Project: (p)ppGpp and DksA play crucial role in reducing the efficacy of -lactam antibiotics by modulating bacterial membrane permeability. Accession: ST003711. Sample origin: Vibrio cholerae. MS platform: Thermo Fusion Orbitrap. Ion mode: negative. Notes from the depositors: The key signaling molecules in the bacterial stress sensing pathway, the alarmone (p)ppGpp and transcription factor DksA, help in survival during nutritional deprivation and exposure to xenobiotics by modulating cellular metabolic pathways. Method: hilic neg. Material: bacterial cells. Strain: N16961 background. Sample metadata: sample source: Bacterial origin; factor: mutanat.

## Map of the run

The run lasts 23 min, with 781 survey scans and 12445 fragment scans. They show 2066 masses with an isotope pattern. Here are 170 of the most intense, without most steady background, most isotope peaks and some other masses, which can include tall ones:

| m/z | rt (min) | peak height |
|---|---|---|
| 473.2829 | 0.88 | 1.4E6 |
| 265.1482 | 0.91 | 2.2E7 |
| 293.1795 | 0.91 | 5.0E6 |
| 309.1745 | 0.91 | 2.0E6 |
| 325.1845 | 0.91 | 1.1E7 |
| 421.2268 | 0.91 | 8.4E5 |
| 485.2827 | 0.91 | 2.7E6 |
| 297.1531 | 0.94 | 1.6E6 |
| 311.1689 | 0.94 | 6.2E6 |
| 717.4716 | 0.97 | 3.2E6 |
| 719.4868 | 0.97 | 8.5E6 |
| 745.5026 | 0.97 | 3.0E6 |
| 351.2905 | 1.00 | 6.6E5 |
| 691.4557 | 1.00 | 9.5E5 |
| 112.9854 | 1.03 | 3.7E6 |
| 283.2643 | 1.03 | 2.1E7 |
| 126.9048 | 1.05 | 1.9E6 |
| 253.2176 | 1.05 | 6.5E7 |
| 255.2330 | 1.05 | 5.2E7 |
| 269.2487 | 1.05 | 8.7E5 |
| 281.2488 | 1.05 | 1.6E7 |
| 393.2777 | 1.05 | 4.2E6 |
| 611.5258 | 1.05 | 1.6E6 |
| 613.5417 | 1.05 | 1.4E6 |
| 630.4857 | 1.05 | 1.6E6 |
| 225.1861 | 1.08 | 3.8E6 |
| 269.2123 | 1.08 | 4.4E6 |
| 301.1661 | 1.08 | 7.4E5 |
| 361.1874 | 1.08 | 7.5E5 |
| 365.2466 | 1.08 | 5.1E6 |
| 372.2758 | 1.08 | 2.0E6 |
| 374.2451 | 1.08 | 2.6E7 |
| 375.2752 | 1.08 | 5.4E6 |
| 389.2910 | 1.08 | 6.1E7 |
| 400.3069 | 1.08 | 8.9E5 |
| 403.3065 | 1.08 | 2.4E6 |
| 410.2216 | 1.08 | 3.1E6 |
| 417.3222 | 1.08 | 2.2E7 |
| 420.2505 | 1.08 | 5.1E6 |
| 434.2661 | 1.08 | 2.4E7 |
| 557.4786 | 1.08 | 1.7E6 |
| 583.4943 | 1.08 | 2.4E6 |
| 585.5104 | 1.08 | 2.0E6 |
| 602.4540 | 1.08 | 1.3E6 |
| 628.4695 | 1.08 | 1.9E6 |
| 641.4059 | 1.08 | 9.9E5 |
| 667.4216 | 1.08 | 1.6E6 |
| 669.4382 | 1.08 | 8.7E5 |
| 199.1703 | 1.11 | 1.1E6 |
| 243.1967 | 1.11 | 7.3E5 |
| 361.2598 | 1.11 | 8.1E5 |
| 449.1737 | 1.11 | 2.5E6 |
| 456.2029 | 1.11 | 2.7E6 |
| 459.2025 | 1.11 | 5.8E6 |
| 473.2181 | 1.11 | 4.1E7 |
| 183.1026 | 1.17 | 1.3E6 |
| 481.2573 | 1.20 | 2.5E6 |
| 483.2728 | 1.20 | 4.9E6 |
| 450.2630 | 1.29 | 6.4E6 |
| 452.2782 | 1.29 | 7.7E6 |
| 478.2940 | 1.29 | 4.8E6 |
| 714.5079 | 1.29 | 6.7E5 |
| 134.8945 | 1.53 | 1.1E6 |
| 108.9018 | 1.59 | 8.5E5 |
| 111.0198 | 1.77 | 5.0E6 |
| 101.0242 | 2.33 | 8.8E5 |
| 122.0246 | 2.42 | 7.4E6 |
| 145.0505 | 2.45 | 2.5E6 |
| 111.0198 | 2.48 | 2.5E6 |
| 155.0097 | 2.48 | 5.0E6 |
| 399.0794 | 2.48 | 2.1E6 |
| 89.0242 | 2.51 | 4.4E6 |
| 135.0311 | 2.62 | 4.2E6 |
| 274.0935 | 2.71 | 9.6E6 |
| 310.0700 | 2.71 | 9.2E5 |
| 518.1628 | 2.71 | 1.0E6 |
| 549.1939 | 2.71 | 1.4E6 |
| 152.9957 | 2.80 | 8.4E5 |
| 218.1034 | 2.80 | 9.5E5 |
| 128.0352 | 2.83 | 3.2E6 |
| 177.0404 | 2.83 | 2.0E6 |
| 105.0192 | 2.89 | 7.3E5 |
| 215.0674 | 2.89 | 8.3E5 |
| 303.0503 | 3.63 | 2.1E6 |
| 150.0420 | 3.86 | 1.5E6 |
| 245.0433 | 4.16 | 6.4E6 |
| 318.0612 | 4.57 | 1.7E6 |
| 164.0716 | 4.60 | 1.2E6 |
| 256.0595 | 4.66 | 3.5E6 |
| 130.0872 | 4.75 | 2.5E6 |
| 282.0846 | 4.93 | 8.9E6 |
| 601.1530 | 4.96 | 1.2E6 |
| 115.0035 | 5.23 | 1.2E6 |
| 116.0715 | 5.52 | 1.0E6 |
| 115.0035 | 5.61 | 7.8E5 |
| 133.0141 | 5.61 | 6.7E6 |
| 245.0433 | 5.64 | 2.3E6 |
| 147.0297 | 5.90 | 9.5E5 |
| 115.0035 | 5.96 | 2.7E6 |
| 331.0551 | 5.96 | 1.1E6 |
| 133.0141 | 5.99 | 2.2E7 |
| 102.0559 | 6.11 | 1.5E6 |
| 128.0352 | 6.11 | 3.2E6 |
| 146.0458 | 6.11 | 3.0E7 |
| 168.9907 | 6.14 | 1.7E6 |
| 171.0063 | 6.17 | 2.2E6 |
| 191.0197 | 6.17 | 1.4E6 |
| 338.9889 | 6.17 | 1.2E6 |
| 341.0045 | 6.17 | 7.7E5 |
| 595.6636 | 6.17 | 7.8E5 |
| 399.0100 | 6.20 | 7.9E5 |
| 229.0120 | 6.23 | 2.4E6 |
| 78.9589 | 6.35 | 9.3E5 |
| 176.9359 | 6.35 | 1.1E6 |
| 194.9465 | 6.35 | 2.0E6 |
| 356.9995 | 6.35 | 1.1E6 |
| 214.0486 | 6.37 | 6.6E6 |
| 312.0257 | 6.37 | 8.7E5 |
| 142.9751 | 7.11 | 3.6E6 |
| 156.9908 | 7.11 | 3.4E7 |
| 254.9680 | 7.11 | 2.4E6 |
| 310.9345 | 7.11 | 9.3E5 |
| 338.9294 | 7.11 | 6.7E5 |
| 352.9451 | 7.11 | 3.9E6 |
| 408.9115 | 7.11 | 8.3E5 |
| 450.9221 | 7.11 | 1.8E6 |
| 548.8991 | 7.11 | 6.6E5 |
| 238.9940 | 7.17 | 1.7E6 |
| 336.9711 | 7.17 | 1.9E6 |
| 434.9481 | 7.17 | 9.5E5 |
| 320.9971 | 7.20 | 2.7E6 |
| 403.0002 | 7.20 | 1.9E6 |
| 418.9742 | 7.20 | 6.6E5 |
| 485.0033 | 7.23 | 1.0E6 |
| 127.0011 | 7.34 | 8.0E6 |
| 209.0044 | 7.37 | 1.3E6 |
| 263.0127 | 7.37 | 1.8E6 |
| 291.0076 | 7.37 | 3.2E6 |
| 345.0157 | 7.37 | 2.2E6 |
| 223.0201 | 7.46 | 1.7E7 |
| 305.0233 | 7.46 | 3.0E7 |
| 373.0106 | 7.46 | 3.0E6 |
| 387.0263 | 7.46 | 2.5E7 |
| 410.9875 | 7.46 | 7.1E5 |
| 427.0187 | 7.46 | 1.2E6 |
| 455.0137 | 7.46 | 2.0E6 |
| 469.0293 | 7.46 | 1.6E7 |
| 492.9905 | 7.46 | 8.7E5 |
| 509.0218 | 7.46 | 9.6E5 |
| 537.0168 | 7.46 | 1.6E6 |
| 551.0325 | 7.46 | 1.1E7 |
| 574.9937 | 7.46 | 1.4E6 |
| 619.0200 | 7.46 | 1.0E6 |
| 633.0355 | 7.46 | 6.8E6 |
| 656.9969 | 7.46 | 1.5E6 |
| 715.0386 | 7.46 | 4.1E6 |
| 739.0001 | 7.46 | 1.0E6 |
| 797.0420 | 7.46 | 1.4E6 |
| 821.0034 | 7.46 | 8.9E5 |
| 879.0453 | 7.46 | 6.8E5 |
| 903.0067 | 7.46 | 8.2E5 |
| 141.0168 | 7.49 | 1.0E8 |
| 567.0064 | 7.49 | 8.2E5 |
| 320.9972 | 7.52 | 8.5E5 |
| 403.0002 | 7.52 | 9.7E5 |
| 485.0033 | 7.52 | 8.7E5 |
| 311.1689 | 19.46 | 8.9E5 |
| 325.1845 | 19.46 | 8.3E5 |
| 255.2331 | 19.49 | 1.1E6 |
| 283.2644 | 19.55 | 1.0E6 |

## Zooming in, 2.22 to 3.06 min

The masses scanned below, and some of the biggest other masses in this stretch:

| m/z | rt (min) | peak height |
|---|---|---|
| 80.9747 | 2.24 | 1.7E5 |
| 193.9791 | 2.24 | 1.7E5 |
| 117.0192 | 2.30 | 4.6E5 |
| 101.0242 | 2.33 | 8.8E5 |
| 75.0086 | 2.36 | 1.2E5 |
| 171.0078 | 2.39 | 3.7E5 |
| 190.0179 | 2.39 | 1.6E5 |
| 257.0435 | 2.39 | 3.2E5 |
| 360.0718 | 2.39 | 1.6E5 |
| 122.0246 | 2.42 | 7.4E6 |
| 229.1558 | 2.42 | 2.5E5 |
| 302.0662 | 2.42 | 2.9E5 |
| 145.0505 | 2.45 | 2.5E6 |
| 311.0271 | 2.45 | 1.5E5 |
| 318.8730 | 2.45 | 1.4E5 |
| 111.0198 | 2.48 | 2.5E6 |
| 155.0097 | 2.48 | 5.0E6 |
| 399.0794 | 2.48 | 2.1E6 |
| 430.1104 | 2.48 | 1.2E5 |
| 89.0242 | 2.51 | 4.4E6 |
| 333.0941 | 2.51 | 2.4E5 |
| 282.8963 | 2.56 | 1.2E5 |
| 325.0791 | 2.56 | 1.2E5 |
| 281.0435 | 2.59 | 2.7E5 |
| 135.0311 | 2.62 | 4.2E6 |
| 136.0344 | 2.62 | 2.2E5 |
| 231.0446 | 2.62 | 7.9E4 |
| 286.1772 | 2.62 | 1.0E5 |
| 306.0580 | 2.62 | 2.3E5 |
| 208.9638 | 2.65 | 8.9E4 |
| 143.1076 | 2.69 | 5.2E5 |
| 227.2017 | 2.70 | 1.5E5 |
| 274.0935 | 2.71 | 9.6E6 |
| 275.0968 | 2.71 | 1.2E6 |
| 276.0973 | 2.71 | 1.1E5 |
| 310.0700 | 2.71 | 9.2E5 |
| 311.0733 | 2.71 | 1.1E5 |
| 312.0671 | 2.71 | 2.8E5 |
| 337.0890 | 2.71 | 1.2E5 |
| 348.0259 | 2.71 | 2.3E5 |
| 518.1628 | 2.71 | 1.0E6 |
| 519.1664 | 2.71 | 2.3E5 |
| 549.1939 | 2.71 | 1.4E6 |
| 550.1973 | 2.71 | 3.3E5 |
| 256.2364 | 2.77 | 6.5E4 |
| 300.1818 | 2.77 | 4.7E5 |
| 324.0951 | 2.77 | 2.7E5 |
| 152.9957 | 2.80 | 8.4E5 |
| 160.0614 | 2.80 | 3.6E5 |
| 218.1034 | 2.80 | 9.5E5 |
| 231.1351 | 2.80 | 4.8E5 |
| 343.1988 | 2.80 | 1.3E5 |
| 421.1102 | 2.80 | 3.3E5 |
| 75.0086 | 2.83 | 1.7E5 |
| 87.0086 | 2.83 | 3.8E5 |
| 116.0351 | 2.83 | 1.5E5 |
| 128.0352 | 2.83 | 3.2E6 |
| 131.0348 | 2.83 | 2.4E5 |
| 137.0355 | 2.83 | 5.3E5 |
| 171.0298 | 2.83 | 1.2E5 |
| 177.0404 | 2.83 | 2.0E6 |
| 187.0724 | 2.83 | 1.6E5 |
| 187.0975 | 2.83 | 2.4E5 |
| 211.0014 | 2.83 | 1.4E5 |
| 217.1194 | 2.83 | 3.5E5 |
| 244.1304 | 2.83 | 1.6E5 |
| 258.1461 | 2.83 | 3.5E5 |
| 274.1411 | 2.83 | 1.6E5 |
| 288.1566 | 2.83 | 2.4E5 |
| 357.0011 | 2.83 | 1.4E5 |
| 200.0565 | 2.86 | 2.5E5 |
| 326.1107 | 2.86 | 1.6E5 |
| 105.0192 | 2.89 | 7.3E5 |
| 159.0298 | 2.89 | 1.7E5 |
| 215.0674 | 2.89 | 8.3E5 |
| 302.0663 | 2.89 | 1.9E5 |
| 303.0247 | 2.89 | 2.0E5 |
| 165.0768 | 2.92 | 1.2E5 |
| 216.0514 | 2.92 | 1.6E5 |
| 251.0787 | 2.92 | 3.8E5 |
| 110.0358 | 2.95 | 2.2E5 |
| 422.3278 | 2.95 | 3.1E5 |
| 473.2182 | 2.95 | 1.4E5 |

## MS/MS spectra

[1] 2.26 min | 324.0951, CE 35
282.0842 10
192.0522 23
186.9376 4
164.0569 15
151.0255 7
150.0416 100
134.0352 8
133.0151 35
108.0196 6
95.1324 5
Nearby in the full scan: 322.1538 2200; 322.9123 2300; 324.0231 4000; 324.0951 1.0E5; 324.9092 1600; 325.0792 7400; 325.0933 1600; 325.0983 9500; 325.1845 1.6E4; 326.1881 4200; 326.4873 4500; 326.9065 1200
The ion is C12H14N5O6-. (p = 1.00).
Fragment ions: 108.0196 C4H2N3O- | 134.0352 C6H4N3O- | 150.0416 C5H4N5O- | 151.0255 C5H3N4O2- | 164.0569 C6H6N5O- | 192.0522 C7H6N5O2- | 282.0842 C10H12N5O5- (loss of C2H2O)

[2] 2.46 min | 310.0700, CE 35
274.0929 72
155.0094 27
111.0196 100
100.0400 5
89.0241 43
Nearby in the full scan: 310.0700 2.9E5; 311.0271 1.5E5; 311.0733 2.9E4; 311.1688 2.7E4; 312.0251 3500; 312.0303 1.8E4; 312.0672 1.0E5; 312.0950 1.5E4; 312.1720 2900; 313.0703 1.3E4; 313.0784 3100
C11H17ClNO7-; most likely C11H17NO7 as [M+Cl]-. No structure assigned. Some main peaks are unassigned, so the spectrum may be mixed.

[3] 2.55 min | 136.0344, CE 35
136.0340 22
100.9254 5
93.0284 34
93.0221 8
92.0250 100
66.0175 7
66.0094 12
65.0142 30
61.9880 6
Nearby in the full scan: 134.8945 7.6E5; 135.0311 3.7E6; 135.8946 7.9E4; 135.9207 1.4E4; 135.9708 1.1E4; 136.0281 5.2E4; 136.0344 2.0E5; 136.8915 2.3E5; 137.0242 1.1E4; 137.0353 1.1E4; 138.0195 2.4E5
The ion is C5H3N4O-. What was isolated is the M+1 isotope of that ion. (p = 0.98)

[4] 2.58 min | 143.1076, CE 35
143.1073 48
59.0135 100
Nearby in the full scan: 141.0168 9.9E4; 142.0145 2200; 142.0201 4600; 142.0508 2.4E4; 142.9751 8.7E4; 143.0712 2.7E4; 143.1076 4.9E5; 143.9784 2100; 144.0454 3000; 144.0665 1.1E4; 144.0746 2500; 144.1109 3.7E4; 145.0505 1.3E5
C8H15O2-; most likely C8H16O2 as [M-H]-. No structure assigned. (p = 0.75).
Structure candidates for C8H16O2 [M-H]-, most likely first: Hexyl acetate, CCCCCCOC(C)=O 25% | none of these 75%
Fragment ions: 59.0135 C2H3O2- (loss of C6H12) | 143.1073 C8H15O2- (precursor)

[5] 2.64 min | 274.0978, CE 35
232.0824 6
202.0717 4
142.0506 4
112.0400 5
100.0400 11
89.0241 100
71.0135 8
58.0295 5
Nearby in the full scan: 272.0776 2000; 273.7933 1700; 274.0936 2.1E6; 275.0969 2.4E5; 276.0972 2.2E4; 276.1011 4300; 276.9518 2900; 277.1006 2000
Appears at about the same time as scan 2, and together they fit one molecule, C11H17NO7, as [M+Cl]- there and [M-H]- here. Without that clue: Formula: undetermined. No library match.

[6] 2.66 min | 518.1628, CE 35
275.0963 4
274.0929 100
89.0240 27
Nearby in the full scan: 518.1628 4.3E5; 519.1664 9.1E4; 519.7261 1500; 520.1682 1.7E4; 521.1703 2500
Tentative formulas, best first: C20H28N3O13- 0.56. If right, neutral C20H29N3O13, [M-H]-. If C20H28N3O13-: peaks explained: 274.0929 C11H16NO7-, 89.0240 C3H5O3-. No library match.

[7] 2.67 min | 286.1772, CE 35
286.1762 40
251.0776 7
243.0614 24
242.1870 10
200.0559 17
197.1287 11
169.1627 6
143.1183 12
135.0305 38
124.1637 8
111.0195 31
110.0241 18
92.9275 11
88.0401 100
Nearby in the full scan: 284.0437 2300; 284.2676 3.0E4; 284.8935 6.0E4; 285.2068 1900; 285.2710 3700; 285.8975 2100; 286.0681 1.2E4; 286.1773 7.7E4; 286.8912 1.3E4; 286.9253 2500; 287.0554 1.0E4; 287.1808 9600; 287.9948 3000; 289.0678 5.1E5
Tentatively Val-Val-Ala, CC(NC(=O)C(NC(=O)C(N)C(C)C)C(C)C)C(=O)O or a related isomer (C13H25N3O4, [M-H]-). (p = 0.51).
Structure candidates for C13H25N3O4 [M-H]-, most likely first: Val-Val-Ala, CC(NC(=O)C(NC(=O)C(N)C(C)C)C(C)C)C(=O)O 35% | none of these 65%
Fragment ions: 88.0401 C3H6NO2- | 110.0241 C5H4NO2- | 111.0195 C4H3N2O2- | 143.1183 C7H15N2O- | 197.1287 C10H17N2O2- (loss of C3H7NO2) | 242.1870 C12H24N3O2- (loss of CO2) | 286.1762 C13H24N3O4- (precursor)

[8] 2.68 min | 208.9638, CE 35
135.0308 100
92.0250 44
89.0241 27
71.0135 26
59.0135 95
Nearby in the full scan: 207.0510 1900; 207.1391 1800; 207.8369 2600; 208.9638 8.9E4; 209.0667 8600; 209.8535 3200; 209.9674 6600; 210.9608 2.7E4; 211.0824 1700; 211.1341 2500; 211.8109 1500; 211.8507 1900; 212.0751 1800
Formula: undetermined. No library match.

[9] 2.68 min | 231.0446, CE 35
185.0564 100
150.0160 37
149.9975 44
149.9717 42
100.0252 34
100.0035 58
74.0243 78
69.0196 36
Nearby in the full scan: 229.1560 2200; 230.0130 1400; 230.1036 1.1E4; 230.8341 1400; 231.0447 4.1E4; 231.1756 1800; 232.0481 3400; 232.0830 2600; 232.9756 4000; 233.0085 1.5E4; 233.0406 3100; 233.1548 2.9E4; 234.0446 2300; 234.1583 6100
C8H11N2O4S-; most likely C8H12N2O4S as [M-H]-. No structure assigned. This scan alone may not settle the call. (p = 0.91).
Fragment ions: 74.0243 C2H4NO2- | 100.0035 C3H2NO3- | 185.0564 C7H9N2O4- (loss of CH2S)

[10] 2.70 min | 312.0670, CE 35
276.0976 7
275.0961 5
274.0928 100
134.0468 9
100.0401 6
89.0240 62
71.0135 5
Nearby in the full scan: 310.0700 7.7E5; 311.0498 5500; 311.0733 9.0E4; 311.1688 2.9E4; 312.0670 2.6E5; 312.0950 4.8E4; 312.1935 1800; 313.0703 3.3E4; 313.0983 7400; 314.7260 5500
C11H17ClNO7-; most likely C11H17NO7 as [M+Cl]-. No structure assigned. What was isolated is the M+2 isotope of that ion. (p = 0.84)

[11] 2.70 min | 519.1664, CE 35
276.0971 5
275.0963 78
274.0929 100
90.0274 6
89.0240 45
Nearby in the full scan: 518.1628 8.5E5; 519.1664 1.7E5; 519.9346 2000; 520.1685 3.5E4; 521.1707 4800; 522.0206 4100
Formula: undetermined. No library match.

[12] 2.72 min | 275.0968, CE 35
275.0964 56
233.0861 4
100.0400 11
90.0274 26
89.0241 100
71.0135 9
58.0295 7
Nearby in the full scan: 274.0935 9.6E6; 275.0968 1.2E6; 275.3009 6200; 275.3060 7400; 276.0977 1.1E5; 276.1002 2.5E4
C11H16NO7-; most likely C11H17NO7 as [M-H]-. No structure assigned. What was isolated is the M+1 isotope of that ion. (p = 0.92)

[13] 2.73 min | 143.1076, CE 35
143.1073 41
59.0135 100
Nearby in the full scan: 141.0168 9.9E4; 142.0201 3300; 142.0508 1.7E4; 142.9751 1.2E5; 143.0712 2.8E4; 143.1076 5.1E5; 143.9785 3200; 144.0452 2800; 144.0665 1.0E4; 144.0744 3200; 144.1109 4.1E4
C8H15O2-; most likely C8H16O2 as [M-H]-. No structure assigned. This scan alone may not settle the call. (p = 0.80).
Structure candidates for C8H16O2 [M-H]-, most likely first: Hexyl acetate, CCCCCCOC(C)=O 22% | none of these 78%
Fragment ions: 59.0135 C2H3O2- (loss of C6H12) | 143.1073 C8H15O2- (precursor)

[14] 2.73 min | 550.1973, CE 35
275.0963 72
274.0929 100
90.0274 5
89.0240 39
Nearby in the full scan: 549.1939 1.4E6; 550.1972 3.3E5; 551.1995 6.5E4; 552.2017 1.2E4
Tentative composition C22H33N2O14-. What was isolated is the M+1 isotope of that ion. (p = 0.90)

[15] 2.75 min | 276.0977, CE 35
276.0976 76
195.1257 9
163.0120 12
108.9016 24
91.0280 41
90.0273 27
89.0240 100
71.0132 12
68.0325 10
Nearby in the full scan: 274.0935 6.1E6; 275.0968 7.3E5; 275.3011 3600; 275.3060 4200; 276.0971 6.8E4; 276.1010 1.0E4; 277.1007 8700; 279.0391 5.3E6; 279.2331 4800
Formula: undetermined. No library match.

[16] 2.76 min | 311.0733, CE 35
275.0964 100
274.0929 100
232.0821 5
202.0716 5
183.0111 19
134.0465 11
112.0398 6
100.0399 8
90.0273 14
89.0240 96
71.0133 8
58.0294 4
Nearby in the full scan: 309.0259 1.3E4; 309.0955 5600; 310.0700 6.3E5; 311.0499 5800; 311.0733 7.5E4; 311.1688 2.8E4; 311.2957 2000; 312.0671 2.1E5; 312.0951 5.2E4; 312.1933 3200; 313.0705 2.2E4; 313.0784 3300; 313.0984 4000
C11H17ClNO7-; most likely C11H17NO7 as [M+Cl]-. No structure assigned. What was isolated is the M+1 isotope of that ion. (p = 0.84)

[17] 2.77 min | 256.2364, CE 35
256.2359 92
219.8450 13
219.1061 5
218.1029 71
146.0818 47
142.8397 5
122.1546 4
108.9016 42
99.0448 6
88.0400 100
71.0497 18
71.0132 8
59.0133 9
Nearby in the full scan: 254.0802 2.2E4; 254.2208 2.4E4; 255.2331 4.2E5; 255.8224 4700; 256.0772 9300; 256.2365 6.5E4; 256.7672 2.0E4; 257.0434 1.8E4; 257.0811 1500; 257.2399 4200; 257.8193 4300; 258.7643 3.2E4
The ion is C16H31O2-. What was isolated is the M+1 isotope of that ion.

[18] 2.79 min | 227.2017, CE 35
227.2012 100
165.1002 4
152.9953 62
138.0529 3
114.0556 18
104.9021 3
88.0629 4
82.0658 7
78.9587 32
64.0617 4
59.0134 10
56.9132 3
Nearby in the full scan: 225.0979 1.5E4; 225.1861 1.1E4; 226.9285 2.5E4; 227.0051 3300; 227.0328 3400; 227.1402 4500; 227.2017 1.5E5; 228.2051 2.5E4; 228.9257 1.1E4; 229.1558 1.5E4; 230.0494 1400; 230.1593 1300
C14H27O2-; most likely C14H28O2 as [M-H]-. No structure assigned.

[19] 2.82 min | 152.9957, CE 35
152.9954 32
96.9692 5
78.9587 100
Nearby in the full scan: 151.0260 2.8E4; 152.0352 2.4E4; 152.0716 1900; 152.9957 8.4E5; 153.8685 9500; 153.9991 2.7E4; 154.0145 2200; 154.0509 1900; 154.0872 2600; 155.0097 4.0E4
Reads as inorganic or metal-containing ion. (p = 0.80)

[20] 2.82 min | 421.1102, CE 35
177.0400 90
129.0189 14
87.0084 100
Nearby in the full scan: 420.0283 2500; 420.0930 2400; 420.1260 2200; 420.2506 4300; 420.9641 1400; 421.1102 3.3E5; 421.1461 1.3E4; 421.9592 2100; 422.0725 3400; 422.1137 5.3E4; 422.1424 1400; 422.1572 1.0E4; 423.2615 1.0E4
Formula: undetermined. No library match.

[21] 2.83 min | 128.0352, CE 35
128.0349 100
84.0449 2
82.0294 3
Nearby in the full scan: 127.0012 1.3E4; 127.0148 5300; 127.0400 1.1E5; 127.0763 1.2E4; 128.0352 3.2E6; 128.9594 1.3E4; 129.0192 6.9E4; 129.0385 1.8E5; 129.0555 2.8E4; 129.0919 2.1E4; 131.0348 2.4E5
The ion is C5H6NO3-. (p = 1.00).
Fragment ions: 82.0294 C4H4NO- (loss of CH2O2) | 84.0449 C4H6NO- (loss of CO2) | 128.0349 C5H6NO3- (precursor)

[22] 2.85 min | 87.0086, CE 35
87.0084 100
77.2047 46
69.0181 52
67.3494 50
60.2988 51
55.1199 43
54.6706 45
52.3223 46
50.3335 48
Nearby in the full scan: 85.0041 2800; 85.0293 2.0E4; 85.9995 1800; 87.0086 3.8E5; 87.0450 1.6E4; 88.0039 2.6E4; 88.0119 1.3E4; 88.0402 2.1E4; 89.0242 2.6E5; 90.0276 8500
The ion is C3H3O3-. May be an in-source fragment. Some main peaks are unassigned, so the spectrum may be mixed.

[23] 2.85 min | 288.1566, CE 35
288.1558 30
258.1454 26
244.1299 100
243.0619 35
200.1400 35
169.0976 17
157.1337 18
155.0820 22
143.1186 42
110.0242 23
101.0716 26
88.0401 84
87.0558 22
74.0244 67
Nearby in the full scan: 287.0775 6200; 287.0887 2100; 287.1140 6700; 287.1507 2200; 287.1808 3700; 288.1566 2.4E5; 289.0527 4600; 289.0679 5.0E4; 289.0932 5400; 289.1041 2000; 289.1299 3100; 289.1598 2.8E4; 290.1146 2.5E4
C12H22N3O5-; most likely C12H23N3O5 as [M-H]-. No structure assigned. (p = 0.96).
Fragment ions: 74.0244 C2H4NO2- | 87.0558 C3H7N2O- | 88.0401 C3H6NO2- | 101.0716 C4H9N2O- | 110.0242 C5H4NO2- | 143.1186 C7H15N2O- | 155.0820 C7H11N2O2- | 157.1337 C8H17N2O- | 169.0976 C8H13N2O2- | 200.1400 C9H18N3O2- (loss of C3H4O3) | 244.1299 C10H18N3O4- (loss of C2H4O) | 258.1454 C11H20N3O4- (loss of CH2O) | 288.1558 C12H22N3O5- (precursor)

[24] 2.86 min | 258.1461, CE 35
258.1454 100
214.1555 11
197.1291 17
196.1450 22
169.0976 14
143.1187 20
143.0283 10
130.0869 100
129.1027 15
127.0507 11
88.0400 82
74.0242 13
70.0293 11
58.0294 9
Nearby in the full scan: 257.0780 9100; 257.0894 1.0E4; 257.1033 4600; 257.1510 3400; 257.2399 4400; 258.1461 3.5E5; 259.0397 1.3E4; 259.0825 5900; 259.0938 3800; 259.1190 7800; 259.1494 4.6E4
Comes out with scan 23, whose fragments include this mass, so it may be a piece formed before the scan. From this scan alone: The ion is C11H20N3O4-. (p = 1.00).
Fragment ions: 58.0294 C2H4NO- | 70.0293 C3H4NO- | 74.0242 C2H4NO2- | 88.0400 C3H6NO2- | 127.0507 C5H7N2O2- | 129.1027 C6H13N2O- | 130.0869 C6H12NO2- | 143.1187 C7H15N2O- | 169.0976 C8H13N2O2- (loss of C3H7NO2) | 196.1450 C10H18N3O- (loss of CH2O3) | 197.1291 C10H17N2O2- (loss of CH3NO2) | 214.1555 C10H20N3O2- (loss of CO2) | 258.1454 C11H20N3O4- (precursor)

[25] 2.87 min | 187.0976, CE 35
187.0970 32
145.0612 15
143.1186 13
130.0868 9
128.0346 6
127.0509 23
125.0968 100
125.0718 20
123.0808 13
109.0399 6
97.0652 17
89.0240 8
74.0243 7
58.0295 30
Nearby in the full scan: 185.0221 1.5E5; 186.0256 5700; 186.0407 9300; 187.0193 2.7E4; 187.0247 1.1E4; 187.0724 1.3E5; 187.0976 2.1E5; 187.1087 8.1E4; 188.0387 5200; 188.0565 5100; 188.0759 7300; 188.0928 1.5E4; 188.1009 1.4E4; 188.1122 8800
Tentatively Azelaic acid, O=C(O)CCCCCCCC(=O)O (C9H16O4, [M-H]-). (p = 0.58) The spectrum may be mixed.
Structure candidates for C9H16O4 [M-H]-, most likely first: Azelaic acid, O=C(O)CCCCCCCC(=O)O 58% | 3-ethylheptanedioic acid, CCC(CCCC(=O)O)CC(=O)O 11% | none of these 31%
Fragment ions: 89.0240 C3H5O3- (loss of C6H10O) | 97.0652 C6H9O- (loss of C3H6O3) | 123.0808 C8H11O- (loss of CH2O2 + H2O) | 125.0968 C8H13O- (loss of CH2O3) | 187.0970 C9H15O4- (precursor)

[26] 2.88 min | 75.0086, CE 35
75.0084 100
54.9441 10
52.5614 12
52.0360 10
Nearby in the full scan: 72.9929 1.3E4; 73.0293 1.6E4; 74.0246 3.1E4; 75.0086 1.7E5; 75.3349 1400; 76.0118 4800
The ion is C2H3O3-. This scan alone may not settle the call.

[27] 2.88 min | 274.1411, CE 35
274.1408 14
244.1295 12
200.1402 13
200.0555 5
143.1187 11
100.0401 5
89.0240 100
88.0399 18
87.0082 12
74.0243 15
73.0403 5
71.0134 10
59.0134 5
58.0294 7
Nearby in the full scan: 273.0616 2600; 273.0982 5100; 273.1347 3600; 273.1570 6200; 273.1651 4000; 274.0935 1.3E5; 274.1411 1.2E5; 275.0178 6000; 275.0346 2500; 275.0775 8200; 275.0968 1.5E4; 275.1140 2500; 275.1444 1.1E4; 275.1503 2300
C11H20N3O5-; most likely C11H21N3O5 as [M-H]-. No structure assigned. (p = 0.98).
Fragment ions: 58.0294 C2H4NO- | 59.0134 C2H3O2- | 71.0134 C3H3O2- | 73.0403 C2H5N2O- | 74.0243 C2H4NO2- | 87.0082 C3H3O3- | 88.0399 C3H6NO2- | 89.0240 C3H5O3- | 100.0401 C4H6NO2- | 143.1187 C7H15N2O- | 200.0555 C8H10NO5- (loss of C3H10N2) | 200.1402 C9H18N3O2- (loss of C2H2O3) | 244.1295 C10H18N3O4- (loss of CH2O) | 274.1408 C11H20N3O5- (precursor)

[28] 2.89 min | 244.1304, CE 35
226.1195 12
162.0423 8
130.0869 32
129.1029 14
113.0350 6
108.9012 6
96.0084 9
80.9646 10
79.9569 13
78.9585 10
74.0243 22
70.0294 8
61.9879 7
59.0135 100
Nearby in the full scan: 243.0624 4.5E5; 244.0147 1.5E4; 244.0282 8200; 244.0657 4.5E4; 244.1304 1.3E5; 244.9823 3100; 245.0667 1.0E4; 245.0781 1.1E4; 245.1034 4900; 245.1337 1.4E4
Elutes with scan 23, whose fragments include this mass, so it may be a piece broken off in the ion source. Going by this scan only: The ion is C10H18N3O4-. (p = 0.99).
Fragment ions: 59.0135 C2H3O2- | 70.0294 C3H4NO- | 74.0243 C2H4NO2- | 96.0084 C4H2NO2- | 113.0350 C4H5N2O2- | 129.1029 C6H13N2O- | 130.0869 C6H12NO2- | 226.1195 C10H16N3O3- (loss of H2O)

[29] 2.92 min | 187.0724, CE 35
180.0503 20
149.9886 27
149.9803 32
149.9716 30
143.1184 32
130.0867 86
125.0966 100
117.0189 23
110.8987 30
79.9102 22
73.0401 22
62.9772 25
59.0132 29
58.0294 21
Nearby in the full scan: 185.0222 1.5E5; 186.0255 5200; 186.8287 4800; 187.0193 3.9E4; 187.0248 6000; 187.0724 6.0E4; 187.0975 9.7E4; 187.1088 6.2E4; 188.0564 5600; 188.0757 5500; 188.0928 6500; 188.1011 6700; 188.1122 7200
The ion is C7H11N2O4-. This scan alone may not settle the call. Some main peaks are unassigned, so the spectrum may be mixed. The spectrum may be mixed.

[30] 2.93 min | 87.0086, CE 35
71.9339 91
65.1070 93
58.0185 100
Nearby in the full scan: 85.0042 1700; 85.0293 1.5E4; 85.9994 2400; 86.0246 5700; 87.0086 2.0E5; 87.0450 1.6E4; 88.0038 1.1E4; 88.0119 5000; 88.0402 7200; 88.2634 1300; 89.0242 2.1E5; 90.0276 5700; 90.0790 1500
The ion is C3H3O3-. May be an in-source fragment. Some main peaks are unassigned, so the spectrum may be mixed.

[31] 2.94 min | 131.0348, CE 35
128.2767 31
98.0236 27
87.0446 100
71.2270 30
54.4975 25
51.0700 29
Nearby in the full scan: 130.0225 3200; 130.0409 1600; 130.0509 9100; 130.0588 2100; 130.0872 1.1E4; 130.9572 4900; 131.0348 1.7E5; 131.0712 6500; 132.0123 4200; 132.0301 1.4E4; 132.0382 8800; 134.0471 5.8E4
The ion is C5H7O4-. Some main peaks are unassigned, so the spectrum may be mixed.

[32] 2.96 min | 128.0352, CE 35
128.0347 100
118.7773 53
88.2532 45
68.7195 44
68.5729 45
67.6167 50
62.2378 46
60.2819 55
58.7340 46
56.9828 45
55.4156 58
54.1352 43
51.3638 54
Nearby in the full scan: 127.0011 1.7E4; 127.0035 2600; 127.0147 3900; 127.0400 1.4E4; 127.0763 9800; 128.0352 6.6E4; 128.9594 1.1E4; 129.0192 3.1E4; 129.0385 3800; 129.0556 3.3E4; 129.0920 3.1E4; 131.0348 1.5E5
The ion is C5H6NO3-. This scan alone may not settle the call. Some main peaks are unassigned, so the spectrum may be mixed.

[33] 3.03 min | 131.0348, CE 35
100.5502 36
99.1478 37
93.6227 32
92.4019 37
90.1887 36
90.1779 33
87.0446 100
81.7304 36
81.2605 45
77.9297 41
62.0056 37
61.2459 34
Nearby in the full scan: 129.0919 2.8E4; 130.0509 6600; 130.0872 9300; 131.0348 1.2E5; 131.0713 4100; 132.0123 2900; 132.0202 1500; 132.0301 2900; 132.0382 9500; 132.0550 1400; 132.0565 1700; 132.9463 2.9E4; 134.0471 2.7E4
Tentative composition C5H7O4-. Some main peaks are unassigned, so the spectrum may be mixed.

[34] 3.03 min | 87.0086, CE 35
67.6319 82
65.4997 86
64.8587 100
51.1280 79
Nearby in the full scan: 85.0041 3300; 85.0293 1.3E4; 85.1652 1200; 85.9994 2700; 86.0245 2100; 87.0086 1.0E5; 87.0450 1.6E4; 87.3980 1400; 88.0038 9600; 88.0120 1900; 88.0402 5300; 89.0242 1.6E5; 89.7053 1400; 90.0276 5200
Tentative composition C3H3O3-. May be an in-source fragment. Some main peaks are unassigned, so the spectrum may be mixed.

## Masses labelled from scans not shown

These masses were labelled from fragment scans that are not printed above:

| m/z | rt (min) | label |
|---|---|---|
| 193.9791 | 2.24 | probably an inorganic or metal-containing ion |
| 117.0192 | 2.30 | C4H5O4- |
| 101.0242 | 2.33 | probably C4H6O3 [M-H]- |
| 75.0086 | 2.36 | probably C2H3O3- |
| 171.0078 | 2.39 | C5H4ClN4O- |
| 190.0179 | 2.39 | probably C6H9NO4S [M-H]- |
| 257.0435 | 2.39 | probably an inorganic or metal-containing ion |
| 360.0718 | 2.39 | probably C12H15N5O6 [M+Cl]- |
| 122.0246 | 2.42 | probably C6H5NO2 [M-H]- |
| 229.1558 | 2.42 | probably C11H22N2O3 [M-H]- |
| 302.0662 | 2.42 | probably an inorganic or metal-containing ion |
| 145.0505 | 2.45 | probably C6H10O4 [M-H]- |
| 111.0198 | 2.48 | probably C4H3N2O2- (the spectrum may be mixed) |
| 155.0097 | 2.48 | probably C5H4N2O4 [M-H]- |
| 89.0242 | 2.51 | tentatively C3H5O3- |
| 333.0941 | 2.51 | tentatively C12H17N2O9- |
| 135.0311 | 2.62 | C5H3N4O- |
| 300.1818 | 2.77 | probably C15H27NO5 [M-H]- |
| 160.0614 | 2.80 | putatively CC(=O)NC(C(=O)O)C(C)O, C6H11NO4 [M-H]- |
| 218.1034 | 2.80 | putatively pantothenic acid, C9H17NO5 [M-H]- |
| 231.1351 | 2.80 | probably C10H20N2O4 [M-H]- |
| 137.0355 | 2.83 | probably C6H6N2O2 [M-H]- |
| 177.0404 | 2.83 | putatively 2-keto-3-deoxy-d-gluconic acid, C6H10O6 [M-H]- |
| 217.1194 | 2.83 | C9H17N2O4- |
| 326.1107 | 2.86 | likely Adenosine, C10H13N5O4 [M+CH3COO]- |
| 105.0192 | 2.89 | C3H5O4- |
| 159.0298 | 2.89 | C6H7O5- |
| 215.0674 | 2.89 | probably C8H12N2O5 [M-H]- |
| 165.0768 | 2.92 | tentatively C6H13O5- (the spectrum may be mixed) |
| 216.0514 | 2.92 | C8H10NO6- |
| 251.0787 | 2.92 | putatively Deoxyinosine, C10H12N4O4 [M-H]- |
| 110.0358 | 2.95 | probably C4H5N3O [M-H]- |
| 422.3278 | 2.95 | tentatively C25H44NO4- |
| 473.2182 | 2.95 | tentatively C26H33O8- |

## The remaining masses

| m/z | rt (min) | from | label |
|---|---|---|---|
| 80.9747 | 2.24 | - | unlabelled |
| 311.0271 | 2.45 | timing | probably [2M-H]- of the molecule that gives 155.0097 (C5H4N2O4) |
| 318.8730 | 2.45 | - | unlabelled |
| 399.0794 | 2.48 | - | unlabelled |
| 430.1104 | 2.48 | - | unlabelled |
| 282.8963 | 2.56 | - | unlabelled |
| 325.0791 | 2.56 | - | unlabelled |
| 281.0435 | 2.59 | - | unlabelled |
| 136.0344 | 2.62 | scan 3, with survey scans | probably an isotope peak of 135.0311 |
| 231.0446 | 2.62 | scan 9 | probably C8H12N2O4S [M-H]- |
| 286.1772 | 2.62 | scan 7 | tentatively Val-Val-Ala or an isomer, C13H25N3O4 [M-H]- |
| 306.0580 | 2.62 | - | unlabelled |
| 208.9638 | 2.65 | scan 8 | unlabelled |
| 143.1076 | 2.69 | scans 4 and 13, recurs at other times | probably C8H16O2 [M-H]- (perhaps background, or a peak's tail) |
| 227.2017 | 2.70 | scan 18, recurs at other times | probably C14H28O2 [M-H]- (perhaps background, or a peak's tail) |
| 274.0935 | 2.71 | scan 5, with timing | probably [M-H]- of the molecule that gives 310.0700 (C11H17NO7) |
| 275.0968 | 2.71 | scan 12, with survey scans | probably an isotope peak of 274.0935 |
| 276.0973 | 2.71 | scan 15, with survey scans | probably an isotope peak of 274.0935 |
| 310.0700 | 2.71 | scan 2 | probably C11H17NO7 [M+Cl]- (the spectrum may be mixed) |
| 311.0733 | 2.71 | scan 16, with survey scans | probably an isotope peak of 310.0700 |
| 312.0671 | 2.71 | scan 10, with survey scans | probably an isotope peak of 310.0700 |
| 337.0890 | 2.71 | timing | probably [M+NO3]- of the molecule that gives 310.0700 (C11H17NO7) |
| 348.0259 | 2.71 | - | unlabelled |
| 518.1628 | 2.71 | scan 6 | unlabelled |
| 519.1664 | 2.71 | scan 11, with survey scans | probably an isotope peak of 518.1628 |
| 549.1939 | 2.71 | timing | probably [2M-H]- of the molecule that gives 310.0700 (C11H17NO7) |
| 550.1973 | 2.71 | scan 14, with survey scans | probably an isotope peak of 549.1939 |
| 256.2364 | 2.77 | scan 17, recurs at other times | perhaps an isotope peak of C16H31O2- (perhaps background, or a peak's tail) |
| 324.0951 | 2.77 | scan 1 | C12H14N5O6- |
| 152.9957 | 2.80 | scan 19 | probably an inorganic or metal-containing ion |
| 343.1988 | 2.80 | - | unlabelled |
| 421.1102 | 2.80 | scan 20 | unlabelled |
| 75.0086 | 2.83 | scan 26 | probably C2H3O3- |
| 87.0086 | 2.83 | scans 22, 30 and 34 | probably C3H3O3- (the spectrum may be mixed) |
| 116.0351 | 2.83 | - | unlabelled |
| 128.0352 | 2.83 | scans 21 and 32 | C5H6NO3- |
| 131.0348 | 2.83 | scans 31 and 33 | probably C5H7O4- (the spectrum may be mixed) |
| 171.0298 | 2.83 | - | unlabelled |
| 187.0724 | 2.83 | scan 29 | probably C7H11N2O4- (the spectrum may be mixed) |
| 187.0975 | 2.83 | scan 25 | tentatively Azelaic acid, C9H16O4 [M-H]- (the spectrum may be mixed) |
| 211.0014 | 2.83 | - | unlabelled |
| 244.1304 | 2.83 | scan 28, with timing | C10H18N3O4-, probably an in-source fragment of the molecule that gives 288.1566 (C12H23N3O5) |
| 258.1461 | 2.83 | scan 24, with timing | C11H20N3O4-, probably an in-source fragment of the molecule that gives 288.1566 (C12H23N3O5) |
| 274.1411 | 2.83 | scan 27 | probably C11H21N3O5 [M-H]- |
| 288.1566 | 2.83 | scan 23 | probably C12H23N3O5 [M-H]- |
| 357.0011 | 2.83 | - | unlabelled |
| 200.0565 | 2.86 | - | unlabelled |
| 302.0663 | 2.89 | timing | probably [M+Cl]- of the molecule that gives 326.1107 (likely Adenosine) |
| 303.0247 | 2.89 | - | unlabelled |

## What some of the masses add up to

- At 2.48 min, 2 masses probably come from one molecule, C5H4N2O4: 155.0097 [M-H]- and 311.0271 [2M-H]-.
- At 2.71 min, 4 masses probably come from one molecule, C11H17NO7: 310.0700 [M+Cl]-, 274.0935 [M-H]-, 337.0890 [M+NO3]- and 549.1939 [2M-H]-.
- At 2.83 min, 3 masses probably come from one molecule, C12H23N3O5: 288.1566 [M-H]-, 244.1304 fragment and 258.1461 fragment.
- At 2.86 min, 2 masses probably come from one molecule, likely Adenosine (C10H13N5O4): 326.1107 [M+CH3COO]- and 302.0663 [M+Cl]-.